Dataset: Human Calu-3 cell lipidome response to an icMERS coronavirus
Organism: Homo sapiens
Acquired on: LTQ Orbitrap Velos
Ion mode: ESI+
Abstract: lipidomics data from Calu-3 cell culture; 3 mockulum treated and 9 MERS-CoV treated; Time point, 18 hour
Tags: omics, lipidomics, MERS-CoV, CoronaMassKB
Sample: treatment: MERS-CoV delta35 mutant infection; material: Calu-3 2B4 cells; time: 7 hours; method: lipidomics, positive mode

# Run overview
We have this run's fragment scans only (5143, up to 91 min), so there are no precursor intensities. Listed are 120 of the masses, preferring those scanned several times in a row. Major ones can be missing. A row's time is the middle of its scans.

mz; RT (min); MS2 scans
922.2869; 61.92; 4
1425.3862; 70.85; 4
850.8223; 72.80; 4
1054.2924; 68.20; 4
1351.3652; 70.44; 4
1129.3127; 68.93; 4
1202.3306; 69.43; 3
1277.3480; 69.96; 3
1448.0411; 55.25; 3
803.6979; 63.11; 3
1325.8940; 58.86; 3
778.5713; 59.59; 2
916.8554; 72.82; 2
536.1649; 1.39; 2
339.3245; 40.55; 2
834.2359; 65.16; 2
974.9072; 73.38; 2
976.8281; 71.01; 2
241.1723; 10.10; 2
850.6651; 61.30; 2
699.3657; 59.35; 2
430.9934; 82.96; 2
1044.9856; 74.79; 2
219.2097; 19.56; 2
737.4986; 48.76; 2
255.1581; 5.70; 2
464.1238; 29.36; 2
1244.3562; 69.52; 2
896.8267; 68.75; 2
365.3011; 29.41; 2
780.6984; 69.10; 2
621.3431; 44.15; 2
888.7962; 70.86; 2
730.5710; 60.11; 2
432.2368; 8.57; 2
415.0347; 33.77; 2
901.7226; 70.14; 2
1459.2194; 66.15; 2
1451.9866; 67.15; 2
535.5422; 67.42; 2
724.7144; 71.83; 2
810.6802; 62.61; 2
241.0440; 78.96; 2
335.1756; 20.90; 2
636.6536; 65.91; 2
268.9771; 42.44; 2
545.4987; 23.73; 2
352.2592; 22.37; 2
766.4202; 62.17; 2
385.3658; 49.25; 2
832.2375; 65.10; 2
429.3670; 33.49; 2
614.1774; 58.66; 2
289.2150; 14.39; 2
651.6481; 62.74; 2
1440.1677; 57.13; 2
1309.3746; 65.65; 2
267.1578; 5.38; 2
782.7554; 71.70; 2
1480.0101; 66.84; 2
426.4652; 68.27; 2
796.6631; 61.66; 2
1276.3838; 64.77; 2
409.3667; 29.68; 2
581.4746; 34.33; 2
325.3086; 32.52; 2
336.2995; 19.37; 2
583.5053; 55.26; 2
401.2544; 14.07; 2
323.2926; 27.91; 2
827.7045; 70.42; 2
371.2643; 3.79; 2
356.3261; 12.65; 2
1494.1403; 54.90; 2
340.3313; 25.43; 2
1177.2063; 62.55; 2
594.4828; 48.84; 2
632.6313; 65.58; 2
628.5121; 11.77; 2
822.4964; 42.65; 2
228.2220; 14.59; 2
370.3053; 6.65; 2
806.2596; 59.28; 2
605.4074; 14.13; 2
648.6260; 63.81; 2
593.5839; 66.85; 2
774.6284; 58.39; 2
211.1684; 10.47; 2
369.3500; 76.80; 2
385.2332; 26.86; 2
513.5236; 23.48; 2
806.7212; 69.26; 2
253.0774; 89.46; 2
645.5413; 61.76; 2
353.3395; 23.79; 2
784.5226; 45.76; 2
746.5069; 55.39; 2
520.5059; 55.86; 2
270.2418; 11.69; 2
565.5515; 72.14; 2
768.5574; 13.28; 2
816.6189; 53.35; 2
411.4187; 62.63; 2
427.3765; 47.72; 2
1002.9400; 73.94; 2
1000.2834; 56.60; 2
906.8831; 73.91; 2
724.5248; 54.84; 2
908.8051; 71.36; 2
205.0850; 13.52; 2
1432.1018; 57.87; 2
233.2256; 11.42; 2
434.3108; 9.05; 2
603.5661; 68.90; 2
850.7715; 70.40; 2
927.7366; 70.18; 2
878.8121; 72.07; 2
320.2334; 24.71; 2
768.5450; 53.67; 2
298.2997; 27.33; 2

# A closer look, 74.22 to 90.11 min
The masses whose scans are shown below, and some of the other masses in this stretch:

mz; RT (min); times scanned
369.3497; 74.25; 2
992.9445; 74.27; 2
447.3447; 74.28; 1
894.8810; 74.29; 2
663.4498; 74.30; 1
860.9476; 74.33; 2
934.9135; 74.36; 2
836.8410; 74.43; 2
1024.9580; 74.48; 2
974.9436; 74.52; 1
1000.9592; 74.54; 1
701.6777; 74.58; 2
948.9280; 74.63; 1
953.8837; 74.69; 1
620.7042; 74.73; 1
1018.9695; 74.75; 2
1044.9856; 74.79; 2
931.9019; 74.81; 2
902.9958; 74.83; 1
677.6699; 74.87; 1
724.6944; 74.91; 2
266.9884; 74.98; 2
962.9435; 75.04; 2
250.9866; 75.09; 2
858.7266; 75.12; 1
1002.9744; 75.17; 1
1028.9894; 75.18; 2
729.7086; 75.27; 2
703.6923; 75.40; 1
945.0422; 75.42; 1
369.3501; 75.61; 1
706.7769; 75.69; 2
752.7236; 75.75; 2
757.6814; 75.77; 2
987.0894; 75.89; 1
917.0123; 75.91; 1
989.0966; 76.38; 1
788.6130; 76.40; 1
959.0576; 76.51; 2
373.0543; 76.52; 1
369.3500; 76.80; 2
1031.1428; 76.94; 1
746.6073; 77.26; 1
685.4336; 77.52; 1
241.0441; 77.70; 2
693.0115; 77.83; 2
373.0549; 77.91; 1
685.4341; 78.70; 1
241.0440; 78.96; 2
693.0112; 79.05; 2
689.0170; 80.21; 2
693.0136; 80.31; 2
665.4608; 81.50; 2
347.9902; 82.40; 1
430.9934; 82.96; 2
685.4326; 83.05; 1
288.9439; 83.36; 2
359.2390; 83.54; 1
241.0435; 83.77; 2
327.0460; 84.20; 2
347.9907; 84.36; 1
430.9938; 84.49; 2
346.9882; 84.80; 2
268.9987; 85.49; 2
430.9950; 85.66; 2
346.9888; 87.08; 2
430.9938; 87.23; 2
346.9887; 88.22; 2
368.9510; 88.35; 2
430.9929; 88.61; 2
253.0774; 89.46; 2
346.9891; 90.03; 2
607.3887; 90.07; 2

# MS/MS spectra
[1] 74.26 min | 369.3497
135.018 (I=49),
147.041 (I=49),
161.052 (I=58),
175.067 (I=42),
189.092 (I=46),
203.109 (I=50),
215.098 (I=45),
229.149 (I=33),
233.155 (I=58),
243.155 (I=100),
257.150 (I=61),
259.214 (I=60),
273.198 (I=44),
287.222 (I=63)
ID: The ion is C27H45+. This scan alone may not settle the call. Some main peaks are unassigned, so the spectrum may be mixed.

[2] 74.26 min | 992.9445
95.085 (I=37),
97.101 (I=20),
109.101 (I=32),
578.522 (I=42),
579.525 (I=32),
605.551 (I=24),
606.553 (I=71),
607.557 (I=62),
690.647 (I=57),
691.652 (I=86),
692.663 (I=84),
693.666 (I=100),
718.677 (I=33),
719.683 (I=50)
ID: Ion formula probably C63H124NO6+. What was isolated is the M+2 isotope of that ion.

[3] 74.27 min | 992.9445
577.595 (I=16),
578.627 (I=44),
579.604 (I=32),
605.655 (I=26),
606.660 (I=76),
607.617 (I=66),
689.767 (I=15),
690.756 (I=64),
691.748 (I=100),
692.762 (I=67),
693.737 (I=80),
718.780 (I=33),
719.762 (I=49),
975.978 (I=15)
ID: Ion formula probably C63H124NO6+. What was isolated is the M+2 isotope of that ion.

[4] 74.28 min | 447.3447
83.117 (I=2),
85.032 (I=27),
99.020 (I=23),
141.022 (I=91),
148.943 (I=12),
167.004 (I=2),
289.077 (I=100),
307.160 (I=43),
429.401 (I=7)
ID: Ion formula probably C28H47O4+. This scan alone may not settle the call. Some main peaks are unassigned, so the spectrum may be mixed.

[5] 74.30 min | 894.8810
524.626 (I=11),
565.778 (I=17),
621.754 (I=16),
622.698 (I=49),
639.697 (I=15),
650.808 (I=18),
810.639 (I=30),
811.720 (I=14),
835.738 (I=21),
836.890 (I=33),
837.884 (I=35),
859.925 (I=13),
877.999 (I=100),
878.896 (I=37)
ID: Ion formula probably C57H116NO5+. This scan alone may not settle the call.

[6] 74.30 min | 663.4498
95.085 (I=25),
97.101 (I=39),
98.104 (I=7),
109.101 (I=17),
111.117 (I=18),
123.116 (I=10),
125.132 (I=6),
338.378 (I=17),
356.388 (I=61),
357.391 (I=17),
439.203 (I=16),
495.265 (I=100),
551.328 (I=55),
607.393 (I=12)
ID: Ion formula probably C42H64O4P+.
Peaks: m/z 95.085 C7H11+ | m/z 97.101 C7H13+ | m/z 109.101 C8H13+ | m/z 111.117 C8H15+ | m/z 123.116 C9H15+ | m/z 125.132 C9H17+ | m/z 439.203 C26H32O4P+ | m/z 495.265 C30H40O4P+ | m/z 551.328 C34H48O4P+ | m/z 607.393 C38H56O4P+ loss of C4H8
Chance of each structure for C42H63O4P [M+H]+: Tris(2,4-di-tert-butylphenyl)phosphate, CC(C)(C)c1ccc(OP(=O)(Oc2ccc(C(C)(C)C)cc2C(C)(C)C)Oc2ccc(C(C)(C)C)cc2C(C)(C)C)c(C(C)(C)C)c1, p=0.21 | other, p=0.79

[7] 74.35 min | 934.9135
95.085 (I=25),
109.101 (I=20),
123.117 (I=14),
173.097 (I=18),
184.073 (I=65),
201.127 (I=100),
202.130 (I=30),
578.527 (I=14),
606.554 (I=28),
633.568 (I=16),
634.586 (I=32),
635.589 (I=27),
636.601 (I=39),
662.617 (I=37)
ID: By mass alone: 123.117 C9H15+, 109.101 C8H13+, 95.085 C7H11+.

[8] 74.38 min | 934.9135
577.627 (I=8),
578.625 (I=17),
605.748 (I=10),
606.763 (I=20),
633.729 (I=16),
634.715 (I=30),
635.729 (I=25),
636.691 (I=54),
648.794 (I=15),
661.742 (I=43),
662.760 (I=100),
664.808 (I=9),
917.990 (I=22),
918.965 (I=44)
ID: Ion formula probably C60H120NO5+. This scan alone may not settle the call.

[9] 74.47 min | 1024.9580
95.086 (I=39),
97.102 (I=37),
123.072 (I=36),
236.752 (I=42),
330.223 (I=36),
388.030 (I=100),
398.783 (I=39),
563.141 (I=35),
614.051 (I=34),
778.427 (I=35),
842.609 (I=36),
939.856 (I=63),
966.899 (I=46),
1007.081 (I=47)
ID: Ion C67H126NO5+, likely [M+H]+ of C67H125NO5; structure open.

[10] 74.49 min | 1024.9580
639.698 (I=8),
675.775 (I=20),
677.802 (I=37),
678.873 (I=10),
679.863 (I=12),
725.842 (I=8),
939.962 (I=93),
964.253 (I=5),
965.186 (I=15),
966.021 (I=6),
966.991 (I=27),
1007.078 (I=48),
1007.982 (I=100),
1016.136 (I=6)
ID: Ion formula probably C67H126NO5+. This scan alone may not settle the call.

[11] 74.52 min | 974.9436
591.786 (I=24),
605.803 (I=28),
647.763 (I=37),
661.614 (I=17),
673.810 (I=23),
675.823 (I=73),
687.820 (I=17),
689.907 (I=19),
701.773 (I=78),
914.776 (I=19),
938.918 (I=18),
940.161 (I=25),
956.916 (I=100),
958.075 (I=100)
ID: Ion formula probably C63H124NO5+. This scan alone may not settle the call.

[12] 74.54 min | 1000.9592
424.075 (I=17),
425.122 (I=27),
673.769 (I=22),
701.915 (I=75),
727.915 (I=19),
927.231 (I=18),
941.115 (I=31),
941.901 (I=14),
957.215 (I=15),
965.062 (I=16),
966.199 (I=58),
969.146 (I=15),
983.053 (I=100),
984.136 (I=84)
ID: Ion formula probably C65H126NO5+. This scan alone may not settle the call.

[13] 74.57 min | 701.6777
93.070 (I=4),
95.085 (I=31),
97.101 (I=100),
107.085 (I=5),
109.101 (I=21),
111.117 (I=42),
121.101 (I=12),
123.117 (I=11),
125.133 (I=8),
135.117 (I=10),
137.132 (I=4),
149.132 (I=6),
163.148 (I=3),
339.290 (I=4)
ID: Tentative formulas, best first: C47H89O3+, score 0.90. Top candidate: [M+H]+ of C47H88O3. Under C47H89O3+: assigned product ions: 149.132 C11H17+, 137.132 C10H17+, 135.117 C10H15+, 125.133 C9H17+, 123.117 C9H15+, 121.101 C9H13+, 111.117 C8H15+, 109.101 C8H13+, 107.085 C8H11+, 97.101 C7H13+, 95.085 C7H11+, 93.070 C7H9+.

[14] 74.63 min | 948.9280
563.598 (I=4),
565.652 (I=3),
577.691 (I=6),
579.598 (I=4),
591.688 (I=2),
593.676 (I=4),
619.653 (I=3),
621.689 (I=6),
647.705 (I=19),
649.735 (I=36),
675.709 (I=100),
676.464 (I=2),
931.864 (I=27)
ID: Ion formula probably C61H122NO5+. This scan alone may not settle the call.

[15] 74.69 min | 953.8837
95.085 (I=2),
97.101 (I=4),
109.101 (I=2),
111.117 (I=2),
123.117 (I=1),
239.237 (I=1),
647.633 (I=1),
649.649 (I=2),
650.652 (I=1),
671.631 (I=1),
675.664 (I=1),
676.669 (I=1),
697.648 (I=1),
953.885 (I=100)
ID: Ion formula probably C61H118NaO5+.
Peaks: m/z 95.085 C7H11+ | m/z 97.101 C7H13+ | m/z 109.101 C8H13+ | m/z 111.117 C8H15+ | m/z 123.117 C9H15+ | m/z 239.237 C16H31O+ | m/z 649.649 C43H85O3+ | m/z 697.648 C45H86NaO3+ | m/z 953.885 C61H118NaO5+ (precursor)

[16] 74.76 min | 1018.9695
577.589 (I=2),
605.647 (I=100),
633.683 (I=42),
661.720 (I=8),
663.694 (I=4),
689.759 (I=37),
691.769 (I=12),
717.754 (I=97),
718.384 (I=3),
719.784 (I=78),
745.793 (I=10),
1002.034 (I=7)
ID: Ion formula probably C65H128NO6+.

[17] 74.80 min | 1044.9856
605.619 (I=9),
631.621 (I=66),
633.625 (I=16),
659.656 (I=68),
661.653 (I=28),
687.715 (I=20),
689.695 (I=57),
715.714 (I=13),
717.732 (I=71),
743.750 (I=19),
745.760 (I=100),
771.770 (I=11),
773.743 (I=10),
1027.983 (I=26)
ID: Ion formula probably C67H130NO6+.

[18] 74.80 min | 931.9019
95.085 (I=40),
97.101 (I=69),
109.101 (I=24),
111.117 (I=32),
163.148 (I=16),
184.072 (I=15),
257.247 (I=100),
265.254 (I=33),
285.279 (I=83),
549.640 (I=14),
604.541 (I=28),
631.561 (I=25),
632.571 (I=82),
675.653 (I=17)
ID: Ion C61H119O5+, likely [M+H]+ of C61H118O5; structure open. This scan alone may not settle the call.
Peaks: m/z 95.085 C7H11+ | m/z 97.101 C7H13+ | m/z 109.101 C8H13+ | m/z 111.117 C8H15+ | m/z 163.148 C12H19+ | m/z 257.247 C16H33O2+ | m/z 285.279 C18H37O2+ | m/z 604.541 C39H72O4+• | m/z 632.571 C41H76O4+•

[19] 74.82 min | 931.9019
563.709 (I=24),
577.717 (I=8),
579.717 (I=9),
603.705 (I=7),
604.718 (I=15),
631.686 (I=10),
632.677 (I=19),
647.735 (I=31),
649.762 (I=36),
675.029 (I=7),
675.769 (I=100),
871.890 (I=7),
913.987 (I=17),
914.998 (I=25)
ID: Ion formula probably C61H119O5+. This scan alone may not settle the call.

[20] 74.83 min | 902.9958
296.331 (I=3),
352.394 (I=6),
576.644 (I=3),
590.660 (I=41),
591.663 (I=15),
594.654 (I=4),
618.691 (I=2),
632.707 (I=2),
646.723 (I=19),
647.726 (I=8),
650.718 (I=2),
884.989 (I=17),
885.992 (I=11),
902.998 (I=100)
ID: Ion formula probably C62H128NO+.
Peaks: m/z 296.331 C20H42N+ | m/z 352.394 C24H50N+ | m/z 576.644 C40H82N+ | m/z 590.660 C41H84N+ | m/z 594.654 C40H84NO+ | m/z 618.691 C43H88N+ | m/z 632.707 C44H90N+ | m/z 646.723 C45H92N+ | m/z 650.718 C44H92NO+ | m/z 884.989 C62H126N+ loss of H2O | m/z 902.998 C62H128NO+ (precursor)
Chance of each structure for C62H127NO [M+H]+: CCCCCCCCCCCCCCCCCCCCCC[N+]([O-])(CCCCCCCCCCCCCCCCCC)CCCCCCCCCCCCCCCCCCCCCC (in silico), p=0.17 | other, p=0.83

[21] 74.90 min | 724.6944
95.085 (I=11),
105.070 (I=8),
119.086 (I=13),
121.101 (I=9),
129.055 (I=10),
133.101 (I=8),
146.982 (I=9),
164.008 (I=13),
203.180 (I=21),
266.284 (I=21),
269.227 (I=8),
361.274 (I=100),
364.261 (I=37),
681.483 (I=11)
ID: Ion formula probably C49H90NO2+. This scan alone may not settle the call.

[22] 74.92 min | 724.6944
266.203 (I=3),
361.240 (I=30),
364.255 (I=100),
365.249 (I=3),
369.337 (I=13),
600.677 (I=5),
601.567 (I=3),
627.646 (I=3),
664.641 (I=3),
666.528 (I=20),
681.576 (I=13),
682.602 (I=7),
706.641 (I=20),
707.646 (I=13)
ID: Ion formula probably C49H90NO2+. This scan alone may not settle the call. Some main peaks are unassigned, so the spectrum may be mixed.

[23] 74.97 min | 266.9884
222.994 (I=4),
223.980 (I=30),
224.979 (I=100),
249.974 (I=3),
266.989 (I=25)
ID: Reads as inorganic or metal-containing ion.

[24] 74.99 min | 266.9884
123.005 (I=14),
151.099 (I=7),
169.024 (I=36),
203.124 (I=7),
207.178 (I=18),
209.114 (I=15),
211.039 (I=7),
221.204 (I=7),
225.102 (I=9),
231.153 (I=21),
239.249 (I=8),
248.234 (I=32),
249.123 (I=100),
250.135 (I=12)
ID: Reads as inorganic or metal-containing ion. This scan alone may not settle the call.

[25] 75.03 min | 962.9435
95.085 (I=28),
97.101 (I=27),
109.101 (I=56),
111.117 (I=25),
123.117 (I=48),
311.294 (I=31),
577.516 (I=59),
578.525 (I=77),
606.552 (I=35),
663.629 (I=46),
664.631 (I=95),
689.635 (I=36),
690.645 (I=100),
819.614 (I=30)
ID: Ion formula probably C62H124NO5+. This scan alone may not settle the call.

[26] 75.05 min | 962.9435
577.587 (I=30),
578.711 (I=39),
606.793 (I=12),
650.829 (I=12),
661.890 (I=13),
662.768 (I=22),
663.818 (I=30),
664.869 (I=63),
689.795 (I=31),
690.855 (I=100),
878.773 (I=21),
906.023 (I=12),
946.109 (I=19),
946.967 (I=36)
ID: Ion formula probably C62H124NO5+. This scan alone may not settle the call.

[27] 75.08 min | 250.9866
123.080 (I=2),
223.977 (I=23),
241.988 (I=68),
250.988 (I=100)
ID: Reads as inorganic or metal-containing ion.

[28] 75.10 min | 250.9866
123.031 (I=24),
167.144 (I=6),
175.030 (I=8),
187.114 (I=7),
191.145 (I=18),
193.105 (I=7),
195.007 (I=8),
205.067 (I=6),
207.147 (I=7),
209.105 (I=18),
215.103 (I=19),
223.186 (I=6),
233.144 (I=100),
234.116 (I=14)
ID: Reads as inorganic or metal-containing ion. This scan alone may not settle the call.

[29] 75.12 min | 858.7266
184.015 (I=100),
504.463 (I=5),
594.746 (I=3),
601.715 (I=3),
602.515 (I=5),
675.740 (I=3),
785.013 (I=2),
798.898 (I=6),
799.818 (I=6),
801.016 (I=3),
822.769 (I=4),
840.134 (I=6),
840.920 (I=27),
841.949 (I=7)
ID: Tentatively the lipid PC O-42:1 (C50H100NO7P, [M+H]+). This scan alone may not settle the call.
Peaks: m/z 184.015 C7H7NO3P+

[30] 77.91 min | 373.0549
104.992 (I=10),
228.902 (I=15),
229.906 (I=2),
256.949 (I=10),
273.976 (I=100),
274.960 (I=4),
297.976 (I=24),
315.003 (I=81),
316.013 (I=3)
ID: Reads as inorganic or metal-containing ion.

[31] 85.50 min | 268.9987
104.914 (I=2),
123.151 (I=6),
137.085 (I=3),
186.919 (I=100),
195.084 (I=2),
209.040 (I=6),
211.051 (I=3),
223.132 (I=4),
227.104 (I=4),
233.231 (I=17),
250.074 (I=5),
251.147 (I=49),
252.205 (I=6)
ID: Likely salt cluster ion: C6H9O6Na4+. This scan alone may not settle the call.

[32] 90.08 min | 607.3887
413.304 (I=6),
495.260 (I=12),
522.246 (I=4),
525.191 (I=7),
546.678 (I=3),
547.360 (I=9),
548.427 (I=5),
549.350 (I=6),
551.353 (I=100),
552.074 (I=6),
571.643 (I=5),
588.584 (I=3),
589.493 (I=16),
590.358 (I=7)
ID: Ion formula probably C38H56O4P+. This scan alone may not settle the call. Some main peaks are unassigned, so the spectrum may be mixed.

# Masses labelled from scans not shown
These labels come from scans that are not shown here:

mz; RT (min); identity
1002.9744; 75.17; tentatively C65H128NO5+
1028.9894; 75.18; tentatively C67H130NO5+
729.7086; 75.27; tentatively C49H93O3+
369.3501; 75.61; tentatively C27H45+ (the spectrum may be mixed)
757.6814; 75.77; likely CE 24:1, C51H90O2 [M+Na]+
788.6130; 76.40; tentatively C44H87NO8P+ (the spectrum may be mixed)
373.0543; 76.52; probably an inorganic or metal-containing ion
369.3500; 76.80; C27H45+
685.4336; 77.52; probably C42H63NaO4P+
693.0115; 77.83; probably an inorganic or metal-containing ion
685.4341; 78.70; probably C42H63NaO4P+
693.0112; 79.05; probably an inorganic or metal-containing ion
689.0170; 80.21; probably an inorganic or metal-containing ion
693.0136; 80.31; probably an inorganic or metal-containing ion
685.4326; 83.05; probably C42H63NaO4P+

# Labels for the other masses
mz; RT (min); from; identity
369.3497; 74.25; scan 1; probably C27H45+ (the spectrum may be mixed)
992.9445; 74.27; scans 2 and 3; perhaps an isotope peak of C63H124NO6+
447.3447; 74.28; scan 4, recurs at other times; tentatively C28H47O4+ (the spectrum may be mixed) (perhaps background, or a peak's tail)
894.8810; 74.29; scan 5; tentatively C57H116NO5+
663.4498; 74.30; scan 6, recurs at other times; tentatively C42H64O4P+ (perhaps background, or a peak's tail)
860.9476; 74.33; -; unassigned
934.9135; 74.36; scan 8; tentatively C60H120NO5+
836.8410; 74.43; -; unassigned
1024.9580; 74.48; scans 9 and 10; probably C67H125NO5 [M+H]+
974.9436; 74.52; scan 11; tentatively C63H124NO5+
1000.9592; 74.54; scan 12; tentatively C65H126NO5+
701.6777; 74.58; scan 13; unassigned
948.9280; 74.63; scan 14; tentatively C61H122NO5+
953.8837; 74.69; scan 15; tentatively C61H118NaO5+
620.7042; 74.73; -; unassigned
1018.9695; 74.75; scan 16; tentatively C65H128NO6+
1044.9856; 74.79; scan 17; tentatively C67H130NO6+
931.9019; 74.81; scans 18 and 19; probably C61H118O5 [M+H]+
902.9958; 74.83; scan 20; tentatively C62H128NO+
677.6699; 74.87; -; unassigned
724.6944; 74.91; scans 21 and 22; tentatively C49H90NO2+
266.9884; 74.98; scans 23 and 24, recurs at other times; probably an inorganic or metal-containing ion (perhaps background, or a peak's tail)
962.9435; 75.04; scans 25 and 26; tentatively C62H124NO5+
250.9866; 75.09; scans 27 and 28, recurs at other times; probably an inorganic or metal-containing ion (perhaps background, or a peak's tail)
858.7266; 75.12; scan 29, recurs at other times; tentatively PC O-42:1, C50H100NO7P [M+H]+ (perhaps background, or a peak's tail)
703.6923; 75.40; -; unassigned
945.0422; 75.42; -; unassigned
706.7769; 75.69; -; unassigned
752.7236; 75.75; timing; probably [M+NH4]+ of the molecule that gives 757.6814 (likely CE 24:1)
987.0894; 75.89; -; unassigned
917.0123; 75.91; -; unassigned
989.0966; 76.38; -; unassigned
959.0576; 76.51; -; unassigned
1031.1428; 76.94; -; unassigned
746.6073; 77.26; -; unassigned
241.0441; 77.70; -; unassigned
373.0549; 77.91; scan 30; probably an inorganic or metal-containing ion
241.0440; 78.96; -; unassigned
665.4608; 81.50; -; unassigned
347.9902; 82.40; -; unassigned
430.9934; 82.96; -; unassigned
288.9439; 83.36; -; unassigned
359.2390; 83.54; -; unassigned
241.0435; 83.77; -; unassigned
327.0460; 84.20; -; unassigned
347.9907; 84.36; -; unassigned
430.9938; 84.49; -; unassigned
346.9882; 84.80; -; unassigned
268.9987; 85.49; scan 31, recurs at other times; probably a salt cluster ion (perhaps background, or a peak's tail)
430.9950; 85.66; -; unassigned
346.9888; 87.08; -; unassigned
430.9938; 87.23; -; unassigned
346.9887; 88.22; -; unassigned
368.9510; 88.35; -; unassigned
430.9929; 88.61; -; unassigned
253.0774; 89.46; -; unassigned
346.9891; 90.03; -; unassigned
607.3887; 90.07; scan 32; tentatively C38H56O4P+ (the spectrum may be mixed)

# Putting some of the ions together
- At 75.77 min, 2 masses probably come from one molecule, likely CE 24:1 (C51H90O2): 757.6814 [M+Na]+ and 752.7236 [M+NH4]+.